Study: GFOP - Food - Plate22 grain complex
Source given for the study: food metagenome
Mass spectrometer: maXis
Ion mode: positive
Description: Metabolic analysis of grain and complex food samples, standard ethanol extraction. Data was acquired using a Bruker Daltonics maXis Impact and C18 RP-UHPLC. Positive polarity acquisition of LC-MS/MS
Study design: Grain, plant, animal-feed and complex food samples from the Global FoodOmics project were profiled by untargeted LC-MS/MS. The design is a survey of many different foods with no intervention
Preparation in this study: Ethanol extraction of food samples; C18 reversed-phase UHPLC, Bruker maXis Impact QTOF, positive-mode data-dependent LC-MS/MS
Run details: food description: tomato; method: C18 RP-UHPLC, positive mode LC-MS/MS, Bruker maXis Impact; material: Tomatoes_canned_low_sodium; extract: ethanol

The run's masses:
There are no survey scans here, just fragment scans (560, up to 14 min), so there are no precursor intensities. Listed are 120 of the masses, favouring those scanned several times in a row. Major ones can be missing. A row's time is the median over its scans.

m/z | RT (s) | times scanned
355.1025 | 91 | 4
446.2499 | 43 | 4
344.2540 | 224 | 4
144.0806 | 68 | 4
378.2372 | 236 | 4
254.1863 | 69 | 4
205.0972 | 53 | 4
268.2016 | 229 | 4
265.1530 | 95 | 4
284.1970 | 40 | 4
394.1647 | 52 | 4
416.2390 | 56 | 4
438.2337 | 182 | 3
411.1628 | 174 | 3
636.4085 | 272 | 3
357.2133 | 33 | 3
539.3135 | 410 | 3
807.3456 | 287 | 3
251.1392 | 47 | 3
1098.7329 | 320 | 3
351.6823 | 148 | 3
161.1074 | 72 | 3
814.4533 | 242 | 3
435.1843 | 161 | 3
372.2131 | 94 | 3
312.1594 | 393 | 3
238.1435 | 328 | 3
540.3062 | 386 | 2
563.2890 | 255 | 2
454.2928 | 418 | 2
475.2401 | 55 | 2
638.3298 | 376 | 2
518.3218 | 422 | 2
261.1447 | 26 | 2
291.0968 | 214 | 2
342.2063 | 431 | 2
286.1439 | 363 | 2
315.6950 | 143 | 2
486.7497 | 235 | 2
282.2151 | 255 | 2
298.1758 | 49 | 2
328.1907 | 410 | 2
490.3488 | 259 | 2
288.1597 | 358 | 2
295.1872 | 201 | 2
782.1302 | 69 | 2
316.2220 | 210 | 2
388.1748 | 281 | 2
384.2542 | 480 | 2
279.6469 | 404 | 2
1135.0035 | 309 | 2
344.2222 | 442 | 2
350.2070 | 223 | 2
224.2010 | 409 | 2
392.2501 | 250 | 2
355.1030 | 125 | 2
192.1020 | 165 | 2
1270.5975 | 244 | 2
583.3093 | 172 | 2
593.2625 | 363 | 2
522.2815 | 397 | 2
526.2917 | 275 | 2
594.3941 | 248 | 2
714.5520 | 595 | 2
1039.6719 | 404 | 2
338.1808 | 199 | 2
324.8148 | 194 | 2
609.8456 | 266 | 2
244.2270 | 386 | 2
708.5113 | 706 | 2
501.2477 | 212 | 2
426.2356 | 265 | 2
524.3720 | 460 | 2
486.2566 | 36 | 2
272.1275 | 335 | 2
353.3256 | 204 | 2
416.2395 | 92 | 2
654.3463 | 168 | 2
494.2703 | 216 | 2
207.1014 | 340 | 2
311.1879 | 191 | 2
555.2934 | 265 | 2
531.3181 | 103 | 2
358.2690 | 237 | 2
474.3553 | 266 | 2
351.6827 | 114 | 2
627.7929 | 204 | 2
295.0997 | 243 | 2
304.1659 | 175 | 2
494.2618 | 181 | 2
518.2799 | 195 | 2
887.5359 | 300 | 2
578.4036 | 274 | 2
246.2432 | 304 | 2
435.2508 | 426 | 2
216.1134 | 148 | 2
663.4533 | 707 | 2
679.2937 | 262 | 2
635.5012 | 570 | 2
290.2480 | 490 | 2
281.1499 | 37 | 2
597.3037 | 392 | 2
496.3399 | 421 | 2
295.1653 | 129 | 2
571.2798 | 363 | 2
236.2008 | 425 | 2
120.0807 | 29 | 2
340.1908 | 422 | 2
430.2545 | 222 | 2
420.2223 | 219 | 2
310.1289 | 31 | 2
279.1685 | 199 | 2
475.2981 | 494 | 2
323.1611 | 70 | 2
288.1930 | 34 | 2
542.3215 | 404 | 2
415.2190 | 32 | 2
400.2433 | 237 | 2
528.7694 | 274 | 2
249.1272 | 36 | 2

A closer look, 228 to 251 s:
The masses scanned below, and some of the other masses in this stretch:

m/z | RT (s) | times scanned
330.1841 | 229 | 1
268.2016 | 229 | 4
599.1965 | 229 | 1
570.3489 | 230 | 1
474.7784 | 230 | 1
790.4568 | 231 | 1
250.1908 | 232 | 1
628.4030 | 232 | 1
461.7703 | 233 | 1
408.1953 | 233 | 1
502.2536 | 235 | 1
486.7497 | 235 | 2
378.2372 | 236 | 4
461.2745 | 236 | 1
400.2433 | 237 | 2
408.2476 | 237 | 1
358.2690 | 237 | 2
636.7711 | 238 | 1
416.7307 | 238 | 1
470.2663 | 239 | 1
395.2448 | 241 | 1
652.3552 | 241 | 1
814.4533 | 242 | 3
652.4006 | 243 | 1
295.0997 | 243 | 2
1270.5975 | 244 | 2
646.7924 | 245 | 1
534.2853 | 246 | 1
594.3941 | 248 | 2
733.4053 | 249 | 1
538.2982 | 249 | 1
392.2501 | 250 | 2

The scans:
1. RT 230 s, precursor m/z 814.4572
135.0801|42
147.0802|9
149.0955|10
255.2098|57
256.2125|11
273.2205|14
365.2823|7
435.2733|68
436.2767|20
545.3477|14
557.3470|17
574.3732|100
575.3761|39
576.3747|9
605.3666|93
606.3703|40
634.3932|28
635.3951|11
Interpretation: Neutral losses: C6H12O6 to 634.3932.

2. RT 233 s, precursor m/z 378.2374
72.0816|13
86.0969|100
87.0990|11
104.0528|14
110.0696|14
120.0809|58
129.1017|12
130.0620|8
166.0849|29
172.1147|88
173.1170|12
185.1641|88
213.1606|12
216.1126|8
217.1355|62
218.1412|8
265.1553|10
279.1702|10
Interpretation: [M+H]+ of C20H31N3O4; a weak lead is Val-Leu-Phe, CC(C)CC(NC(=O)C(N)C(C)C)C(=O)NC(Cc1ccccc1)C(=O)O or something close to it. Class: Polypeptides.
Assigned peaks:
- 72.0816 = C4H10N+
- 86.0969 = C5H12N+
- 185.1641 = C10H21N2O+
- 213.1606 = C11H21N2O2+
- 216.1126 = C12H14N3O+
- 265.1553 = C14H21N2O3+
- 279.1702 = C15H23N2O3+

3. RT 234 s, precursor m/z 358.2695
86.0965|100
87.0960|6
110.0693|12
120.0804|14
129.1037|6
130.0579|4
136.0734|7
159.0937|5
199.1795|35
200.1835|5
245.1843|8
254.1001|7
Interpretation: Likely formula C18H35N3O4 ([M+H]+, ion C18H36N3O4+). This scan alone may not settle the call.
Candidates for C18H35N3O4 [M+H]+, with the chance of each:
- 0.13 Leu-leu-leu, CC(C)CC(N)C(=O)NC(CC(C)C)C(=O)NC(CC(C)C)C(=O)O
- 0.03 Ile-Ile-Ile, CCC(C)C(N)C(=O)NC(C(=O)NC(C(=O)O)C(C)CC)C(C)CC
- 0.84 not listed
Assigned peaks:
- 86.0965 = C5H12N+
- 199.1795 = C11H23N2O+
- 245.1843 = C12H25N2O3+

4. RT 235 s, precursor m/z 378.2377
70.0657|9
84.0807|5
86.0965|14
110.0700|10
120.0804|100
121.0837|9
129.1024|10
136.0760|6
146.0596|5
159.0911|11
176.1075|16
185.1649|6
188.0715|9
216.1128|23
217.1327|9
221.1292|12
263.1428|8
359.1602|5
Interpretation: [M+H]+ of C20H31N3O4; a weak lead is Ile-Phe-Val, CCC(C)C(N)C(=O)NC(Cc1ccccc1)C(=O)NC(C(=O)O)C(C)C or something close to it.
Assigned peaks:
- 70.0657 = C4H8N+
- 84.0807 = C5H10N+
- 86.0965 = C5H12N+
- 136.0760 = C8H10NO+
- 146.0596 = C9H8NO+
- 159.0911 = C10H11N2+
- 176.1075 = C11H14NO+
- 185.1649 = C10H21N2O+
- 216.1128 = C12H14N3O+
- 217.1327 = C13H17N2O+
- 221.1292 = C12H17N2O2+
- 263.1428 = C19H19O+

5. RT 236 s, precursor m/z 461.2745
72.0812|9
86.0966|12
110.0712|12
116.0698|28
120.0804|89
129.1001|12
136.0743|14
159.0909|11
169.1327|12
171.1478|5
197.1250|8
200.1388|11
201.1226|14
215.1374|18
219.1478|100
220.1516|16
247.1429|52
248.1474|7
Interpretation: Fragments with one fitting formula: 159.0909 C10H11N2+, 116.0698 C5H10NO2+, 86.0966 C5H12N+, 72.0812 C4H10N+.

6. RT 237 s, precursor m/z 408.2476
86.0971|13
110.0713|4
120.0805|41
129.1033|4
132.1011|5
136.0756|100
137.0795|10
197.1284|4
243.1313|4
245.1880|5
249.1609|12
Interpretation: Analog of H-Tyr-Leu-OH (CC(C)CC(NC(=O)C(N)Cc1ccc(O)cc1)C(=O)O); mass difference +113.0841, +C6H11NO. Ion C21H34N3O5+, neutral C21H33N3O5. The formula is firmer than the structure.
Assigned peaks:
- 86.0971 = C5H12N+
- 132.1011 = C6H14NO2+
- 136.0756 = C8H10NO+
- 197.1284 = C10H17N2O2+

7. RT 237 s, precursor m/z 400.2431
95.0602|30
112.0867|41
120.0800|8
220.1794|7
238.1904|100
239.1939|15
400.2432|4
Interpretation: Likely formula C19H33N3O6 ([M+H]+, ion C19H34N3O6+).
Candidates for C19H33N3O6 [M+H]+, with the chance of each:
- 0.18 CCCCCCCC(=O)NCCc1cncn1C1OC(CO)C(O)C(O)C1O (in silico)
- 0.82 not listed
Assigned peaks:
- 95.0602 = C5H7N2+
- 112.0867 = C5H10N3+
- 220.1794 = C13H22N3+
- 238.1904 = C13H24N3O+
- 400.2432 = C19H34N3O6+ (precursor)

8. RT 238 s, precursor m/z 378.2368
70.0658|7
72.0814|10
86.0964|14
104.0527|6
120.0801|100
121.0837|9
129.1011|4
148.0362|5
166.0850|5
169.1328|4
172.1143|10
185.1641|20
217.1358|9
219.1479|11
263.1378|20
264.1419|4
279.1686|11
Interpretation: Likely formula C20H31N3O4 ([M+H]+, ion C20H32N3O4+).
Candidates for C20H31N3O4 [M+H]+, with the chance of each:
- 0.05 Phe-Val-Ile, CCC(C)C(NC(=O)C(NC(=O)C(N)Cc1ccccc1)C(C)C)C(=O)O
- 0.05 Phe-Leu-Val, CC(C)CC(NC(=O)C(N)Cc1ccccc1)C(=O)NC(C(=O)O)C(C)C
- 0.04 Phe-Ile-Val, CCC(C)C(NC(=O)C(N)Cc1ccccc1)C(=O)NC(C(=O)O)C(C)C
- 0.86 not listed
Assigned peaks:
- 70.0658 = C4H8N+
- 72.0814 = C4H10N+
- 86.0964 = C5H12N+
- 166.0850 = C9H12NO2+
- 169.1328 = C9H17N2O+
- 185.1641 = C10H21N2O+
- 219.1479 = C13H19N2O+
- 263.1378 = C14H19N2O3+
- 279.1686 = C15H23N2O3+

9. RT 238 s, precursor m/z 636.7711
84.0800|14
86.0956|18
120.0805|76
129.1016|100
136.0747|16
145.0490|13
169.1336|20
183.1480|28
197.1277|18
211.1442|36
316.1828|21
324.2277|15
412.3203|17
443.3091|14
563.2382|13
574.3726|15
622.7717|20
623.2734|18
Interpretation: Fragments with one fitting formula: 169.1336 C9H17N2O+, 86.0956 C5H12N+, 84.0800 C5H10N+. Commonly read as 86.0956 (leucine or isoleucine immonium), though other structures fit.

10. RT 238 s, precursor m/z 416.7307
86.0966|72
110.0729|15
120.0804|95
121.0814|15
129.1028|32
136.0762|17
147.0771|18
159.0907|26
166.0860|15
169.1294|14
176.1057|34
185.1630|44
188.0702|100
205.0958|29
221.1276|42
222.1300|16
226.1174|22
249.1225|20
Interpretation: Fragments with one fitting formula: 159.0907 C10H11N2+, 136.0762 C8H10NO+, 86.0966 C5H12N+. Commonly read as 159.0907 (tryptophan immonium), 136.0762 (tyrosine immonium), 86.0966 (leucine or isoleucine immonium), though other structures fit.

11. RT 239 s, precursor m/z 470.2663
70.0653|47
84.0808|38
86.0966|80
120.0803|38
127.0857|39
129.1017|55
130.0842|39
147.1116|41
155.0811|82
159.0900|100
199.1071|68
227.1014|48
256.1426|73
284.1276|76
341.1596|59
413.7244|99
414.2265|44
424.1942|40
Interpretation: Fragments with one fitting formula: 86.0966 C5H12N+, 84.0808 C5H10N+, 70.0653 C4H8N+. Commonly read as 86.0966 (leucine or isoleucine immonium), 84.0808 (lysine or pipecolate immonium), 70.0653 (proline immonium), though other structures fit.

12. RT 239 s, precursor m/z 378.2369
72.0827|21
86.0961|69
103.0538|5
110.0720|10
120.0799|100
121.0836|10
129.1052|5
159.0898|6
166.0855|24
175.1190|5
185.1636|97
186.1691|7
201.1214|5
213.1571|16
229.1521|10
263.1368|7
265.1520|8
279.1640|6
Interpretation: Likely formula C20H31N3O4 ([M+H]+, ion C20H32N3O4+). Class: Polypeptides.
Candidates for C20H31N3O4 [M+H]+, with the chance of each:
- 0.19 Val-Leu-Phe, CC(C)CC(NC(=O)C(N)C(C)C)C(=O)NC(Cc1ccccc1)C(=O)O
- 0.08 Val-Ile-Phe, CCC(C)C(NC(=O)C(N)C(C)C)C(=O)NC(Cc1ccccc1)C(=O)O
- 0.73 not listed
Assigned peaks:
- 86.0961 = C5H12N+
- 103.0538 = C8H7+
- 110.0720 = C5H8N3+
- 166.0855 = C9H12NO2+
- 185.1636 = C10H21N2O+

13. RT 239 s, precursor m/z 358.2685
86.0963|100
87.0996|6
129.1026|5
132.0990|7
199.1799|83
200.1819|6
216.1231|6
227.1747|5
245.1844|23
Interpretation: Likely formula C18H35N3O4 ([M+H]+, ion C18H36N3O4+).
Candidates for C18H35N3O4 [M+H]+, with the chance of each:
- 0.15 Leu-leu-leu, CC(C)CC(N)C(=O)NC(CC(C)C)C(=O)NC(CC(C)C)C(=O)O
- 0.04 Ile-Ile-Ile, CCC(C)C(N)C(=O)NC(C(=O)NC(C(=O)O)C(C)CC)C(C)CC
- 0.81 not listed
Assigned peaks:
- 86.0963 = C5H12N+
- 199.1799 = C11H23N2O+
- 216.1231 = C10H18NO4+
- 227.1747 = C12H23N2O2+
- 245.1844 = C12H25N2O3+

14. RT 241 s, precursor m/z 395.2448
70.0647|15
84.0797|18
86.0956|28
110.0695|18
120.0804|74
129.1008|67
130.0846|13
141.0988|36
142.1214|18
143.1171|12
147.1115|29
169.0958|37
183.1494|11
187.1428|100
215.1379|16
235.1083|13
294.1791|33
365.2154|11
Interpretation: Fragments with one fitting formula: 86.0956 C5H12N+, 70.0647 C4H8N+. Commonly read as 86.0956 (leucine or isoleucine immonium), 70.0647 (proline immonium), though other structures fit.

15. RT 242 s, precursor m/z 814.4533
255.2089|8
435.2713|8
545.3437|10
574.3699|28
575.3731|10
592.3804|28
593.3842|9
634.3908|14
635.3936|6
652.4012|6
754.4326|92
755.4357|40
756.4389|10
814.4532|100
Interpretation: Neutral losses: C2H4O2 to 754.4326, C6H12O6 to 634.3908.

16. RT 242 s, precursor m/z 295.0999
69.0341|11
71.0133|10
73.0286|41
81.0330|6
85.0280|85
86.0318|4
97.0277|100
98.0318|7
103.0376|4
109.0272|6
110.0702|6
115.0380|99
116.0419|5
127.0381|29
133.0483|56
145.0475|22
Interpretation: Candidate ion formulas, none certain: C9H20NaO9+ 0.38. Fragments with one fitting formula: 115.0380 C5H7O3+, 85.0280 C4H5O2+, 73.0286 C3H5O2+, 71.0133 C3H3O2+, 69.0341 C4H5O+.

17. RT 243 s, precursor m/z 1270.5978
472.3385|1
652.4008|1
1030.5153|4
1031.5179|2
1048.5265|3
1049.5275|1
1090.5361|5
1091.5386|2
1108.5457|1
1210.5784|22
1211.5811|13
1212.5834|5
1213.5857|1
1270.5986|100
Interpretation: Likely formula C58H95NO29 ([M+H]+, ion C58H96NO29+). Class: Steroids and steroid derivatives.
Candidates for C58H95NO29 [M+H]+, with the chance of each:
- 0.47 Esculeoside A, CC(=O)OC1CC(COC2OC(CO)C(O)C(O)C2O)CNC12OC1CC3C4CCC5CC(OC6OC(CO)C(OC7OC(CO)C(O)C(OC8OCC(O)C(O)C8O)C7OC7OC(CO)C(O)C(O)C7O)C(O)C6O)CCC5(C)C4CCC3(C)C1C2C
- 0.09 CC(=O)OC1C(OC2OC(CO)C(O)C(O)C2O)C(C)CNC12OC1CC3C4CCC5CC(OC6OC(CO)C(OC7OC(CO)C(O)C(OC8OCC(O)C(O)C8O)C7OC7OC(CO)C(O)C(O)C7O)C(O)C6O)CCC5(C)C4CCC3(C)C1C2C
- 0.09 CC(=O)OC1CC(COC2OC(CO)C(O)C(O)C2O)CNC12OC1CC3C4CCC5CC(OC6OC(CO)C(OC7OC(CO)C(OC8OCC(O)C(O)C8O)C(O)C7OC7OC(CO)C(O)C(O)C7O)C(O)C6O)CCC5(C)C4CCC3(C)C1C2C
- 0.06 CC(=O)OC1CC(COC2OC(CO)C(O)C(O)C2O)CNC12OC1CC3C4CCC5CC(OC6OC(CO)C(OC7OC(CO)C(O)C(O)C7OC7OC(CO)C(O)C(OC8OCC(O)C(O)C8O)C7O)C(O)C6O)CCC5(C)C4CCC3(C)C1C2C
- 0.29 not listed
Assigned peaks:
- 1030.5153 = C50H80NO21+
- 1048.5265 = C50H82NO22+
- 1090.5361 = C52H84NO23+
- 1091.5386 = C56H83O21+
- 1210.5784 = C56H92NO27+
- 1270.5986 = C58H96NO29+ (precursor)

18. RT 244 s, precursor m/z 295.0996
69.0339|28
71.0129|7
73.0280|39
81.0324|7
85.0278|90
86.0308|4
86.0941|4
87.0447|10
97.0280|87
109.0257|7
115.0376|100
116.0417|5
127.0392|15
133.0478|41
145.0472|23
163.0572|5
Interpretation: Fragments with one fitting formula: 127.0392 C6H7O3+, 87.0447 C4H7O2+, 85.0278 C4H5O2+, 73.0280 C3H5O2+, 71.0129 C3H3O2+, 69.0339 C4H5O+.

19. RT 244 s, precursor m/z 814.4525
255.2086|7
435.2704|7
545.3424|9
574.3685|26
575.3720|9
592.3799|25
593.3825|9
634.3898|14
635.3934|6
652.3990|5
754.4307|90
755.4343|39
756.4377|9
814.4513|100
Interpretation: Neutral losses: C2H4O2 to 754.4307, C6H12O6 to 634.3898.

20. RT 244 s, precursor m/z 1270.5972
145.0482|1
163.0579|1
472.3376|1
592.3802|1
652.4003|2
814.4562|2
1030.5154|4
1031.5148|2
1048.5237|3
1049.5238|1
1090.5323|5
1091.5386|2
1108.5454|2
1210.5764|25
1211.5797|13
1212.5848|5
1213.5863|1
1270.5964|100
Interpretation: Neutral losses: C2H4O2 to 1210.5764, C6H12O6 to 1090.5323.

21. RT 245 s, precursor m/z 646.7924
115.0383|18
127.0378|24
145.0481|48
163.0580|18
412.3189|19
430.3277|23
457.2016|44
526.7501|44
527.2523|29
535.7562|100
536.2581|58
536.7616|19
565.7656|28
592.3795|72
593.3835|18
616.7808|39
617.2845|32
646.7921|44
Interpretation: Neutral losses: CH2O to 616.7808. Fragments with one fitting formula: 115.0383 C5H7O3+.

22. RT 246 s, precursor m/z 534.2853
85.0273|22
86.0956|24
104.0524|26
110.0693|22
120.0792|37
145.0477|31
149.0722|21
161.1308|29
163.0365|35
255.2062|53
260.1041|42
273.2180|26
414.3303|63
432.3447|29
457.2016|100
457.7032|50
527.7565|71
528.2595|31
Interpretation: Fragments with one fitting formula: 86.0956 C5H12N+. Commonly read as 86.0956 (leucine or isoleucine immonium), though other structures fit.

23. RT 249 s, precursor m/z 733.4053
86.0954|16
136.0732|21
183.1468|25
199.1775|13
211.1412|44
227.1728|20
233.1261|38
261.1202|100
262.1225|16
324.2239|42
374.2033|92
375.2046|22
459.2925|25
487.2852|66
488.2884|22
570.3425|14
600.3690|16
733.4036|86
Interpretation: Fragments with one fitting formula: 86.0954 C5H12N+. Commonly read as 86.0954 (leucine or isoleucine immonium), though other structures fit.

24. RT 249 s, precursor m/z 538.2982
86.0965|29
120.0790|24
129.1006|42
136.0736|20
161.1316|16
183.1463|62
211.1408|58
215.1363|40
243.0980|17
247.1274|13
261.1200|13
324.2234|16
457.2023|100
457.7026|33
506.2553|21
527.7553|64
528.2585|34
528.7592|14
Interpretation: Fragments with one fitting formula: 161.1316 C12H17+, 86.0965 C5H12N+. Commonly read as 86.0965 (leucine or isoleucine immonium), though other structures fit.

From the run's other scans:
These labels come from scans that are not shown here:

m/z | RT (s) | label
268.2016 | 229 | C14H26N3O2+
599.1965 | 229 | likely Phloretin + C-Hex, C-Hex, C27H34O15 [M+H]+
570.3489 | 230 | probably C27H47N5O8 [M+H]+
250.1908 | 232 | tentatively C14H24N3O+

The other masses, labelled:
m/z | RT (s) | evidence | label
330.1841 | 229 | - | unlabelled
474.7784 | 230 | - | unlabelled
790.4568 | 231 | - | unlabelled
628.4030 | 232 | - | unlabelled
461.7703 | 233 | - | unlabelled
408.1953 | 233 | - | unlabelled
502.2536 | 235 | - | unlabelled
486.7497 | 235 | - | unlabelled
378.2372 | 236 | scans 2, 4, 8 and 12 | tentatively Val-Leu-Phe or an isomer, C20H31N3O4 [M+H]+
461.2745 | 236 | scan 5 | unlabelled
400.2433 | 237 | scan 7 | probably C19H33N3O6 [M+H]+
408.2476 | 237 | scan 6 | C21H34N3O5+
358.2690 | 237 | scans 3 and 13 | probably C18H35N3O4 [M+H]+
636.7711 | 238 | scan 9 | unlabelled
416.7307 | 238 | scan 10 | unlabelled
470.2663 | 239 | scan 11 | unlabelled
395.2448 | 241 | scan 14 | unlabelled
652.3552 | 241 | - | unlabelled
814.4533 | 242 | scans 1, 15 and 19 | unlabelled
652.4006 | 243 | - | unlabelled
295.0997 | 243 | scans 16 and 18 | unlabelled
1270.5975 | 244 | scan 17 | probably C58H95NO29 [M+H]+
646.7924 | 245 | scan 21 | unlabelled
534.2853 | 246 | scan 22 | unlabelled
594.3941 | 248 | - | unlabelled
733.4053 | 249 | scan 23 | unlabelled
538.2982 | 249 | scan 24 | unlabelled
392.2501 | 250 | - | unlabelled